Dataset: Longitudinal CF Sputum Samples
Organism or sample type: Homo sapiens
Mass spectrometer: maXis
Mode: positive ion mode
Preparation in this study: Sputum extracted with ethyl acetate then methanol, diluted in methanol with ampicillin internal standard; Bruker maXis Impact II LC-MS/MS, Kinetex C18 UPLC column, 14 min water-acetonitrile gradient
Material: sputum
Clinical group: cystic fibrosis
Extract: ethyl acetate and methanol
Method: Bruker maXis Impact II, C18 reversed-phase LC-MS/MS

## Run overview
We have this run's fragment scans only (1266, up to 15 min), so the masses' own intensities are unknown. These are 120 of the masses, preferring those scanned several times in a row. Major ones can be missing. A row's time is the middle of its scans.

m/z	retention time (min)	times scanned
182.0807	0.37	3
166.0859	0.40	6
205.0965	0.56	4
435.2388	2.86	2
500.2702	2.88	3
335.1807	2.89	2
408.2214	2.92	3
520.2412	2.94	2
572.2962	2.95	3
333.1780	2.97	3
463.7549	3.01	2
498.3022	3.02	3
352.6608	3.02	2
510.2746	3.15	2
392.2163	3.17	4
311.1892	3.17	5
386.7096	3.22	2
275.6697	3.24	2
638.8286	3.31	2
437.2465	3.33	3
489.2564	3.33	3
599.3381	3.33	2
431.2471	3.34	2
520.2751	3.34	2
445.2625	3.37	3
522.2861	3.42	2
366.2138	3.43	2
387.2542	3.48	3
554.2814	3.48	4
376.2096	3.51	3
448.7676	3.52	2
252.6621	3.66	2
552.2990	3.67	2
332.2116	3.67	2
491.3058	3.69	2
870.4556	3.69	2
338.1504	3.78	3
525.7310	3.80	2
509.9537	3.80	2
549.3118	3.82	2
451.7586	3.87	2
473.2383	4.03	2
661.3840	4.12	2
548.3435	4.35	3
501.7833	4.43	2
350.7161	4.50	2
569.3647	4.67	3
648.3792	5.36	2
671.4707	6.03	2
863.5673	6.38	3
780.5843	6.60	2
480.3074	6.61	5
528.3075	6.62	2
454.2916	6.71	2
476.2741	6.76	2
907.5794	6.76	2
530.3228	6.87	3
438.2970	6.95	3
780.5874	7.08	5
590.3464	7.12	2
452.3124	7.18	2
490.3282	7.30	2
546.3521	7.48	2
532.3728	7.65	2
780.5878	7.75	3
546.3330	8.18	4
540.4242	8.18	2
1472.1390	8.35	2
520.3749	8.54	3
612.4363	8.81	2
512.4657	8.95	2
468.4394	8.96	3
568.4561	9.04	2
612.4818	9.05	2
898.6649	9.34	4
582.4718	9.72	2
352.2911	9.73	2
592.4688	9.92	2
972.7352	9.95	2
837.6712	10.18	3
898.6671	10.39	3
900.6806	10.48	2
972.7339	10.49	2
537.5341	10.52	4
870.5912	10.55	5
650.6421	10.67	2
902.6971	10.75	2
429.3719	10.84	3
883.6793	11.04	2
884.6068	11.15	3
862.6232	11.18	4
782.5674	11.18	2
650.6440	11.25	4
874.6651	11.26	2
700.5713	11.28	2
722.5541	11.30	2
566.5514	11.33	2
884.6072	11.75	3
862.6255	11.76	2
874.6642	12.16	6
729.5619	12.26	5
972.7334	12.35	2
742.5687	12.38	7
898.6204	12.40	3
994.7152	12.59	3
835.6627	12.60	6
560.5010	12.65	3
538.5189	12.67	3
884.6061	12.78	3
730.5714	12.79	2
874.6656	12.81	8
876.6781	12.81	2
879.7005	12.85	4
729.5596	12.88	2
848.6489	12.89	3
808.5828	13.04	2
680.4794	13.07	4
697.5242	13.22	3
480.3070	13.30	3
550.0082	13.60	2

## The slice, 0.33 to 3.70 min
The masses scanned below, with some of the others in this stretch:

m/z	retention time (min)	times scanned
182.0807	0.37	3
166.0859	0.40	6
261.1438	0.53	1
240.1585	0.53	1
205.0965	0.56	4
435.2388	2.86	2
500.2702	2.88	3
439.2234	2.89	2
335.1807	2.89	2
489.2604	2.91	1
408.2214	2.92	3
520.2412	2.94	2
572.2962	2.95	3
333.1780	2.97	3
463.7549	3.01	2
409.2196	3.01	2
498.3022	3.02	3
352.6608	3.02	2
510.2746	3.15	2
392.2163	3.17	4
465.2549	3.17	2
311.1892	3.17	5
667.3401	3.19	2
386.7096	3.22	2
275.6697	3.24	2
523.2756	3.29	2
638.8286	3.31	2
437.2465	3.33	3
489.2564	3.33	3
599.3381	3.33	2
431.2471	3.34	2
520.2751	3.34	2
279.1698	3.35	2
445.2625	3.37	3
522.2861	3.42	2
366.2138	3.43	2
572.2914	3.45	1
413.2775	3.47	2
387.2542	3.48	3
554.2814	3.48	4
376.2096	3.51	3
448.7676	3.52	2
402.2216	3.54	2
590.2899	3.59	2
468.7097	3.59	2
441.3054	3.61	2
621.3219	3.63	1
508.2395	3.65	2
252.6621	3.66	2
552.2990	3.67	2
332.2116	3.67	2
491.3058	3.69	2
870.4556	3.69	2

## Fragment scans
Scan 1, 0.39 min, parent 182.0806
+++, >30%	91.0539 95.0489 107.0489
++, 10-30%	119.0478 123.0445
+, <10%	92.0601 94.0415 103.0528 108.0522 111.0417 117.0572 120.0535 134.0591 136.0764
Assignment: Composition C9H12NO3+; not identified further. (p = 1.00). Class: Carboxylic acids and derivatives.
Annotated peaks: 91.0539: C7H7+ (loss of C2H5NO3); 95.0489: C6H7O+ (loss of C3H5NO2); 107.0489: C7H7O+ (loss of C2H5NO2); 123.0445: C7H7O2+ (loss of C2H5NO); 134.0591: C8H8NO+ (loss of CH4O2)

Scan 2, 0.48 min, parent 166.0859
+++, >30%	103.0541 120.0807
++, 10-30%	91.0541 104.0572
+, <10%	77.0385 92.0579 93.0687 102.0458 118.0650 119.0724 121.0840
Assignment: Level 3: C9H11NO2 | [M+H]+ | Phenylalanine or isomer | NC(Cc1ccccc1)C(=O)O. Compound class: Organic acids and derivatives / Carboxylic acids and derivatives.
Annotated peaks: 77.0385: C6H5+ (loss of C3H7NO2); 91.0541: C7H7+ (loss of C2H5NO2); 93.0687: C7H9+ (loss of C2H3NO2); 103.0541: C8H7+ (loss of CH5NO2); 118.0650: C8H8N+ (loss of CH4O2); 120.0807: C8H10N+ (loss of CH2O2)

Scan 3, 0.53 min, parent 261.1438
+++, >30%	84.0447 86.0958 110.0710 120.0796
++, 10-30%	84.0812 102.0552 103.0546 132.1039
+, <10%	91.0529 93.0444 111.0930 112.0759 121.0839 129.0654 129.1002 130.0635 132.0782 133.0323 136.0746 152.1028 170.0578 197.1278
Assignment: Ion C11H21N2O5+, likely [M+H]+ of C11H20N2O5; structure open. (p = 0.98).
Annotated peaks: 84.0447: C4H6NO+ (loss of C7H15NO4); 84.0812: C5H10N+ (loss of C6H11NO5); 86.0958: C5H12N+ (loss of C6H9NO5); 93.0444: C5H5N2+; 102.0552: C4H8NO2+ (loss of C7H13NO3); 103.0546: C8H7+; 120.0796: C8H10N+; 129.0654: C5H9N2O2+ (loss of C6H12O3); 136.0746: C8H10NO+; 197.1278: C10H17N2O2+ (loss of CH2O2 + H2O)
Candidates for C11H20N2O5 [M+H]+, with the chance of each: Glu-Leu, CC(C)CC(NC(=O)C(N)CCC(=O)O)C(=O)O 6%; glutamylisoleucine, CCC(C)C(NC(=O)C(N)CCC(=O)O)C(=O)O 4%; something else 90%

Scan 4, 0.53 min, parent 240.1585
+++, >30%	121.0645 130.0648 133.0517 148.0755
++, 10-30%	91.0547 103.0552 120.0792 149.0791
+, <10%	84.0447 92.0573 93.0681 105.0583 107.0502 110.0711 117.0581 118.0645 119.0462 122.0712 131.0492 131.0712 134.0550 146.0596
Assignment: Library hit: Salbutamol; C13H21NO3; [M+H]+; CC(C)(C)NCC(O)c1ccc(O)c(CO)c1. Compound class: Benzene and substituted derivatives.
Annotated peaks: 91.0547: C7H7+ benzyl/tropylium; 118.0645: C8H8N+; 121.0645: C8H9O+ (loss of C5H13NO2); 130.0648: C9H8N+; 131.0492: C9H7O+

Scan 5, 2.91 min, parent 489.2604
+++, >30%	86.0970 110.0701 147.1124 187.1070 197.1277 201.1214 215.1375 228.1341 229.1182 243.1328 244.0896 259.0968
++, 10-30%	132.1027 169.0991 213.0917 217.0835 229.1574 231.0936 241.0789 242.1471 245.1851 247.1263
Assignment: Low-mass fragments fit 147.1124 C6H15N2O2+. No confident formula. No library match.

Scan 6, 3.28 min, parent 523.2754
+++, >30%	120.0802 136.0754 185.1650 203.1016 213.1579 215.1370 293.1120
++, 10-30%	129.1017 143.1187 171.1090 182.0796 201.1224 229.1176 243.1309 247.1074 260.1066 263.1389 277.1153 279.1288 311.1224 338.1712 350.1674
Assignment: Ion C25H39N4O8+, likely [M+H]+ of C25H38N4O8; structure open. (p = 0.95). Class: Polypeptides.
Annotated peaks: 120.0802: C8H10N+; 129.1017: C6H13N2O+; 136.0754: C8H10NO+; 182.0796: C7H10N4O2+•; 185.1650: C10H21N2O+; 201.1224: C9H17N2O3+; 203.1016: C8H15N2O4+; 229.1176: C10H17N2O4+; 247.1074: C13H15N2O3+; 260.1066: C18H14NO+; 263.1389: C14H19N2O3+; 279.1288: C9H19N4O6+; 293.1120: C14H17N2O5+; 311.1224: C14H19N2O6+

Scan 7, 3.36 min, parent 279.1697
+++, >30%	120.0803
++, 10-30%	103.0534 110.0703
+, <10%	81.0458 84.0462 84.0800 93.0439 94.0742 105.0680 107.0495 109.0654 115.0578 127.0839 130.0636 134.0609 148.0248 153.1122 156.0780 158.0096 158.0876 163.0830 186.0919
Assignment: Ion C15H23N2O3+, likely [M+H]+ of C15H22N2O3; structure open. (p = 0.97). Class: Carboxylic acids and derivatives.
Annotated peaks: 84.0800: C5H10N+ (loss of C10H13NO3); 93.0439: C5H5N2+ (loss of C10H18O3); 103.0534: C8H7+ (loss of C7H16N2O3); 120.0803: C8H10N+ (loss of C7H13NO3)
Candidates for C15H22N2O3 [M+H]+, with the chance of each: H-Phe-Leu-OH, CC(C)CC(NC(=O)C(N)Cc1ccccc1)C(=O)O 15%; something else 85%

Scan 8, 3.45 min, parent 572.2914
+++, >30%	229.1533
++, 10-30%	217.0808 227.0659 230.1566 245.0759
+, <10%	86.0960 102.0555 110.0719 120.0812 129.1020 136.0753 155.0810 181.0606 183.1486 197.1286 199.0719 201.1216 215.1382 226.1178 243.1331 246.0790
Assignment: Composition C25H42N5O10+; not identified further. (p = 0.99).
Annotated peaks: 215.1382: C10H19N2O3+; 217.0808: C8H13N2O5+; 227.0659: C9H11N2O5+; 229.1533: C11H21N2O3+; 245.0759: C9H13N2O6+

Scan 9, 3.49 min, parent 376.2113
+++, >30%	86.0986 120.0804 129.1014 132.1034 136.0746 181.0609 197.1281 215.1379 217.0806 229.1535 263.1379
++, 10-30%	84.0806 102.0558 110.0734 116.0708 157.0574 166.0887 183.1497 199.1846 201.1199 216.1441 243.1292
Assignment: Low-mass fragments fit 120.0804 C8H10N+, 116.0708 C5H10NO2+, 84.0806 C5H10N+. No confident formula. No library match.

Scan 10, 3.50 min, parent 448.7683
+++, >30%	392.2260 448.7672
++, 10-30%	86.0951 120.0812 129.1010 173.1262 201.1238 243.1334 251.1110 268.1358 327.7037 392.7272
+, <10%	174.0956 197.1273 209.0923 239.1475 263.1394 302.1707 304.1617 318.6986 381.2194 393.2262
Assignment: No confident formula. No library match.

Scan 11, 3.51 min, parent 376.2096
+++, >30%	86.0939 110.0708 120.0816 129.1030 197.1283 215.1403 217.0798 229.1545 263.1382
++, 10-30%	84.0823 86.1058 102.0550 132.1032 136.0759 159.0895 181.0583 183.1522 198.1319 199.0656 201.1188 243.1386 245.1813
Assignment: Low-mass fragments fit 110.0708 C5H8N3+, 102.0550 C4H8NO2+. No confident formula. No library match.

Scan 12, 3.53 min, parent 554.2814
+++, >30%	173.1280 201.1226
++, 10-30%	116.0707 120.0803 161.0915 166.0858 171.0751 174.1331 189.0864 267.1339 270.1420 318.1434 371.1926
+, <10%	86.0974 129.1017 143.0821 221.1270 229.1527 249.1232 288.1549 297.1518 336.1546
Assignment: Ion C25H40N5O9+, likely [M+H]+ of C25H39N5O9; structure open. (p = 0.86).
Annotated peaks: 116.0707: C5H10NO2+; 120.0803: C8H10N+; 129.1017: C6H13N2O+; 143.0821: C6H11N2O2+; 161.0915: C6H13N2O3+; 166.0858: C9H12NO2+; 173.1280: C8H17N2O2+; 189.0864: C7H13N2O4+; 201.1226: C9H17N2O3+; 249.1232: C13H17N2O3+; 267.1339: C13H19N2O4+; 288.1549: C12H22N3O5+; 318.1434: C16H20N3O4+; 336.1546: C16H22N3O5+
Candidates for C25H39N5O9 [M+H]+, with the chance of each: CC(C)CC(NC(=O)C(N)CO)C(=O)NC(CO)C(=O)NC(C(=O)NC(Cc1ccccc1)C(=O)O)C(C)O (in silico) 7%; CCC(C)C(NC(=O)C(N)CO)C(=O)NC(CO)C(=O)NC(C(=O)NC(Cc1ccccc1)C(=O)O)C(C)O (in silico) 4%; something else 89%

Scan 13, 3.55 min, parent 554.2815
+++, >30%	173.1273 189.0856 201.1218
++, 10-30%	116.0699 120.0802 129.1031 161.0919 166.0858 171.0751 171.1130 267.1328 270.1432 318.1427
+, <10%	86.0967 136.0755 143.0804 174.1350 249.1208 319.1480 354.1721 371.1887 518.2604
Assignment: Ion C25H40N5O9+, likely [M+H]+ of C25H39N5O9; structure open. (p = 0.86).
Annotated peaks: 86.0967: C5H12N+; 116.0699: C5H10NO2+; 120.0802: C8H10N+; 136.0755: C8H10NO+; 143.0804: C6H11N2O2+; 161.0919: C6H13N2O3+; 166.0858: C9H12NO2+; 171.0751: C7H11N2O3+; 171.1130: C8H15N2O2+; 173.1273: C8H17N2O2+; 174.1350: C6H16N5O+; 267.1328: C13H19N2O4+; 518.2604: C25H36N5O7+ (loss of 2 H2O)
Candidates for C25H39N5O9 [M+H]+, with the chance of each: CC(C)CC(NC(=O)C(N)CO)C(=O)NC(CO)C(=O)NC(C(=O)NC(Cc1ccccc1)C(=O)O)C(C)O (in silico) 7%; CCC(C)C(NC(=O)C(N)CO)C(=O)NC(CO)C(=O)NC(C(=O)NC(Cc1ccccc1)C(=O)O)C(C)O (in silico) 4%; something else 89%

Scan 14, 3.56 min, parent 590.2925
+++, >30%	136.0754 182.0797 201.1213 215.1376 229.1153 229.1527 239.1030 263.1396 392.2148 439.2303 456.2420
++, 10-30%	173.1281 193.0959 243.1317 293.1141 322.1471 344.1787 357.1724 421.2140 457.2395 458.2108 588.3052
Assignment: Low-mass fragments fit 173.1281 C8H17N2O2+, 136.0754 C8H10NO+. No confident formula. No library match.

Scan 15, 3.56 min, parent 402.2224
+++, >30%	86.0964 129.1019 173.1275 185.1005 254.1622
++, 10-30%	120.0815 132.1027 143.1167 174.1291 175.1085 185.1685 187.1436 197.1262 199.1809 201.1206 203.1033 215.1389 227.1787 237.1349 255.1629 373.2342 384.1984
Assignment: Ion formula probably C18H32N3O7+. (p = 0.55).
Annotated peaks: 86.0964: C5H12N+; 129.1019: C6H13N2O+; 143.1167: C7H15N2O+; 173.1275: C8H17N2O2+; 187.1436: C9H19N2O2+; 199.1809: C11H23N2O+; 215.1389: C10H19N2O3+ (loss of C8H13NO4); 227.1787: C17H23+; 237.1349: C13H19NO3+•; 254.1622: C13H22N2O3+•

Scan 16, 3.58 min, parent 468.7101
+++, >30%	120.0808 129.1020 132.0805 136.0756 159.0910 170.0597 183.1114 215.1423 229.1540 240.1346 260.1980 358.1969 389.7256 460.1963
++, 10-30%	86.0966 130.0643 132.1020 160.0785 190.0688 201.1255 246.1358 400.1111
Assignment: Low-mass fragments fit 159.0910 C10H11N2+, 136.0756 C8H10NO+, 132.1020 C6H14NO2+, 132.0805 C9H10N+, 129.1020 C6H13N2O+, 120.0808 C8H10N+, 86.0966 C5H12N+. No confident formula. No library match.

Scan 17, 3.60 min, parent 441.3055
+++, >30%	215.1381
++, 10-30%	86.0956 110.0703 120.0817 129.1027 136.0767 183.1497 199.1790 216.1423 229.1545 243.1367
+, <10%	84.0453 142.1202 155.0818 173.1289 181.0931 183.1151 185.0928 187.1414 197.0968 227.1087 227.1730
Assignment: Ion formula probably C22H41N4O5+. A better scan would help confirm this. (p = 0.78).
Annotated peaks: 86.0956: C5H12N+; 110.0703: C5H8N3+; 129.1027: C6H13N2O+; 155.0818: C7H11N2O2+; 173.1289: C8H17N2O2+; 181.0931: C4H13N4O4+; 183.1497: C10H19N2O+; 199.1790: C11H23N2O+; 215.1381: C10H19N2O3+; 229.1545: C11H21N2O3+

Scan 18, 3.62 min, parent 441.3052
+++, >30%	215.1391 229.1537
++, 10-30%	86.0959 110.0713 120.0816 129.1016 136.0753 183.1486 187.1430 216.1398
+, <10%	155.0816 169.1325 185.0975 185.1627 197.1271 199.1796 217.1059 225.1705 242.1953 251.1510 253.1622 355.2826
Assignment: Ion formula probably C22H41N4O5+. A better scan would help confirm this. (p = 0.77).
Annotated peaks: 86.0959: C5H12N+; 110.0713: C5H8N3+; 129.1016: C6H13N2O+; 136.0753: C8H10NO+; 155.0816: C7H11N2O2+; 169.1325: C9H17N2O+; 183.1486: C10H19N2O+; 187.1430: C9H19N2O2+; 197.1271: C10H17N2O2+; 199.1796: C11H23N2O+; 215.1391: C10H19N2O3+; 217.1059: C10H17O5+; 225.1705: C11H21N4O+; 229.1537: C11H21N2O3+

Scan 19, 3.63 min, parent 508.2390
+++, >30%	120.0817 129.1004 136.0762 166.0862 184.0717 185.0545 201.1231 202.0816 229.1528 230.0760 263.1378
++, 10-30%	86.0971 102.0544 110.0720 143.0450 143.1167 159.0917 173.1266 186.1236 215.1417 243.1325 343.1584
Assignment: Low-mass fragments fit 166.0862 C9H12NO2+, 159.0917 C10H11N2+, 143.0450 C5H7N2O3+, 102.0544 C4H8NO2+. No confident formula. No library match.

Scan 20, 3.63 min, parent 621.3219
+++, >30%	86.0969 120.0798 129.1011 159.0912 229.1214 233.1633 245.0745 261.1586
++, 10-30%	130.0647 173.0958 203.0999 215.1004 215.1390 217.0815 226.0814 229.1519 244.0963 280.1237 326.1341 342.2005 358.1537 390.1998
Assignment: Ion C29H45N6O9+, likely [M+H]+ of C29H44N6O9; structure open. (p = 0.94).
Annotated peaks: 86.0969: C5H12N+; 120.0798: C8H10N+; 129.1011: C6H13N2O+; 130.0647: C9H8N+; 159.0912: C10H11N2+; 173.0958: C12H13O+; 215.1004: C7H13N5O3+•; 215.1390: C10H19N2O3+; 217.0815: C8H13N2O5+; 226.0814: C9H12N3O4+; 229.1214: C15H17O2+; 244.0963: C14H14NO3+; 261.1586: C15H21N2O2+; 326.1341: C14H20N3O6+

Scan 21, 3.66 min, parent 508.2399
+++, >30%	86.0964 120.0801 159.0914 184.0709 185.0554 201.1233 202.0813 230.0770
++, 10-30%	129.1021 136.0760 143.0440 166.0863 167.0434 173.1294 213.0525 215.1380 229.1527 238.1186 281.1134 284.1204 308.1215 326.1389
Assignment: Low-mass fragments fit 166.0863 C9H12NO2+, 159.0914 C10H11N2+, 129.1021 C6H13N2O+, 120.0801 C8H10N+, 86.0964 C5H12N+. No confident formula. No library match.

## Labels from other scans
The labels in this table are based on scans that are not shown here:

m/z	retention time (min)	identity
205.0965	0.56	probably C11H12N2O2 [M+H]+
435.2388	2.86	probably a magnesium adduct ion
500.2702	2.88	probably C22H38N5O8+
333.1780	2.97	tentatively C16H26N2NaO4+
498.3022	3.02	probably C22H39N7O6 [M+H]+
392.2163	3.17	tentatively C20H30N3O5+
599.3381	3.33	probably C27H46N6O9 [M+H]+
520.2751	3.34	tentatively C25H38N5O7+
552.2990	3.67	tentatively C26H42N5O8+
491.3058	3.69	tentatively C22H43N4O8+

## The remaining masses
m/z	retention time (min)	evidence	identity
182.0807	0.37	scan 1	C9H12NO3+
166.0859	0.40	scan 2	tentatively Phenylalanine or an isomer, C9H11NO2 [M+H]+
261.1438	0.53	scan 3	probably C11H20N2O5 [M+H]+
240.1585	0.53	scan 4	putatively Salbutamol, C13H21NO3 [M+H]+
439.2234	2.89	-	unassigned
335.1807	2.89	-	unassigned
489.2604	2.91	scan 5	unassigned
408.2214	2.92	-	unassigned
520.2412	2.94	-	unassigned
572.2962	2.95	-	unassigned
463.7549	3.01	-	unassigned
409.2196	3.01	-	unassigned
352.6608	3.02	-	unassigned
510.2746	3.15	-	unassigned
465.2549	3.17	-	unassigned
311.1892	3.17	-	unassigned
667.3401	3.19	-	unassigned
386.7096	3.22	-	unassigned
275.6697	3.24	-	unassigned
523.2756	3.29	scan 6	probably C25H38N4O8 [M+H]+
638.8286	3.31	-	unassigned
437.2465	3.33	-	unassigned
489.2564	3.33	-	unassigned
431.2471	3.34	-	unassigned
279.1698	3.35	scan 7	probably C15H22N2O3 [M+H]+
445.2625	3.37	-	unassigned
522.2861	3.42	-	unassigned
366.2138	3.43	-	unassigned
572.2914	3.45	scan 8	C25H42N5O10+
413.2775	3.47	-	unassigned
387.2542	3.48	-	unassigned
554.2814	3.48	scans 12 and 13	probably C25H39N5O9 [M+H]+
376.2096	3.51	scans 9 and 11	unassigned
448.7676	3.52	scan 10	unassigned
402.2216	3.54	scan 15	tentatively C18H32N3O7+
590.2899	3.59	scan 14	unassigned
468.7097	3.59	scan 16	unassigned
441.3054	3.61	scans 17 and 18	tentatively C22H41N4O5+
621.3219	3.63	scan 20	probably C29H44N6O9 [M+H]+
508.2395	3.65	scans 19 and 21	unassigned
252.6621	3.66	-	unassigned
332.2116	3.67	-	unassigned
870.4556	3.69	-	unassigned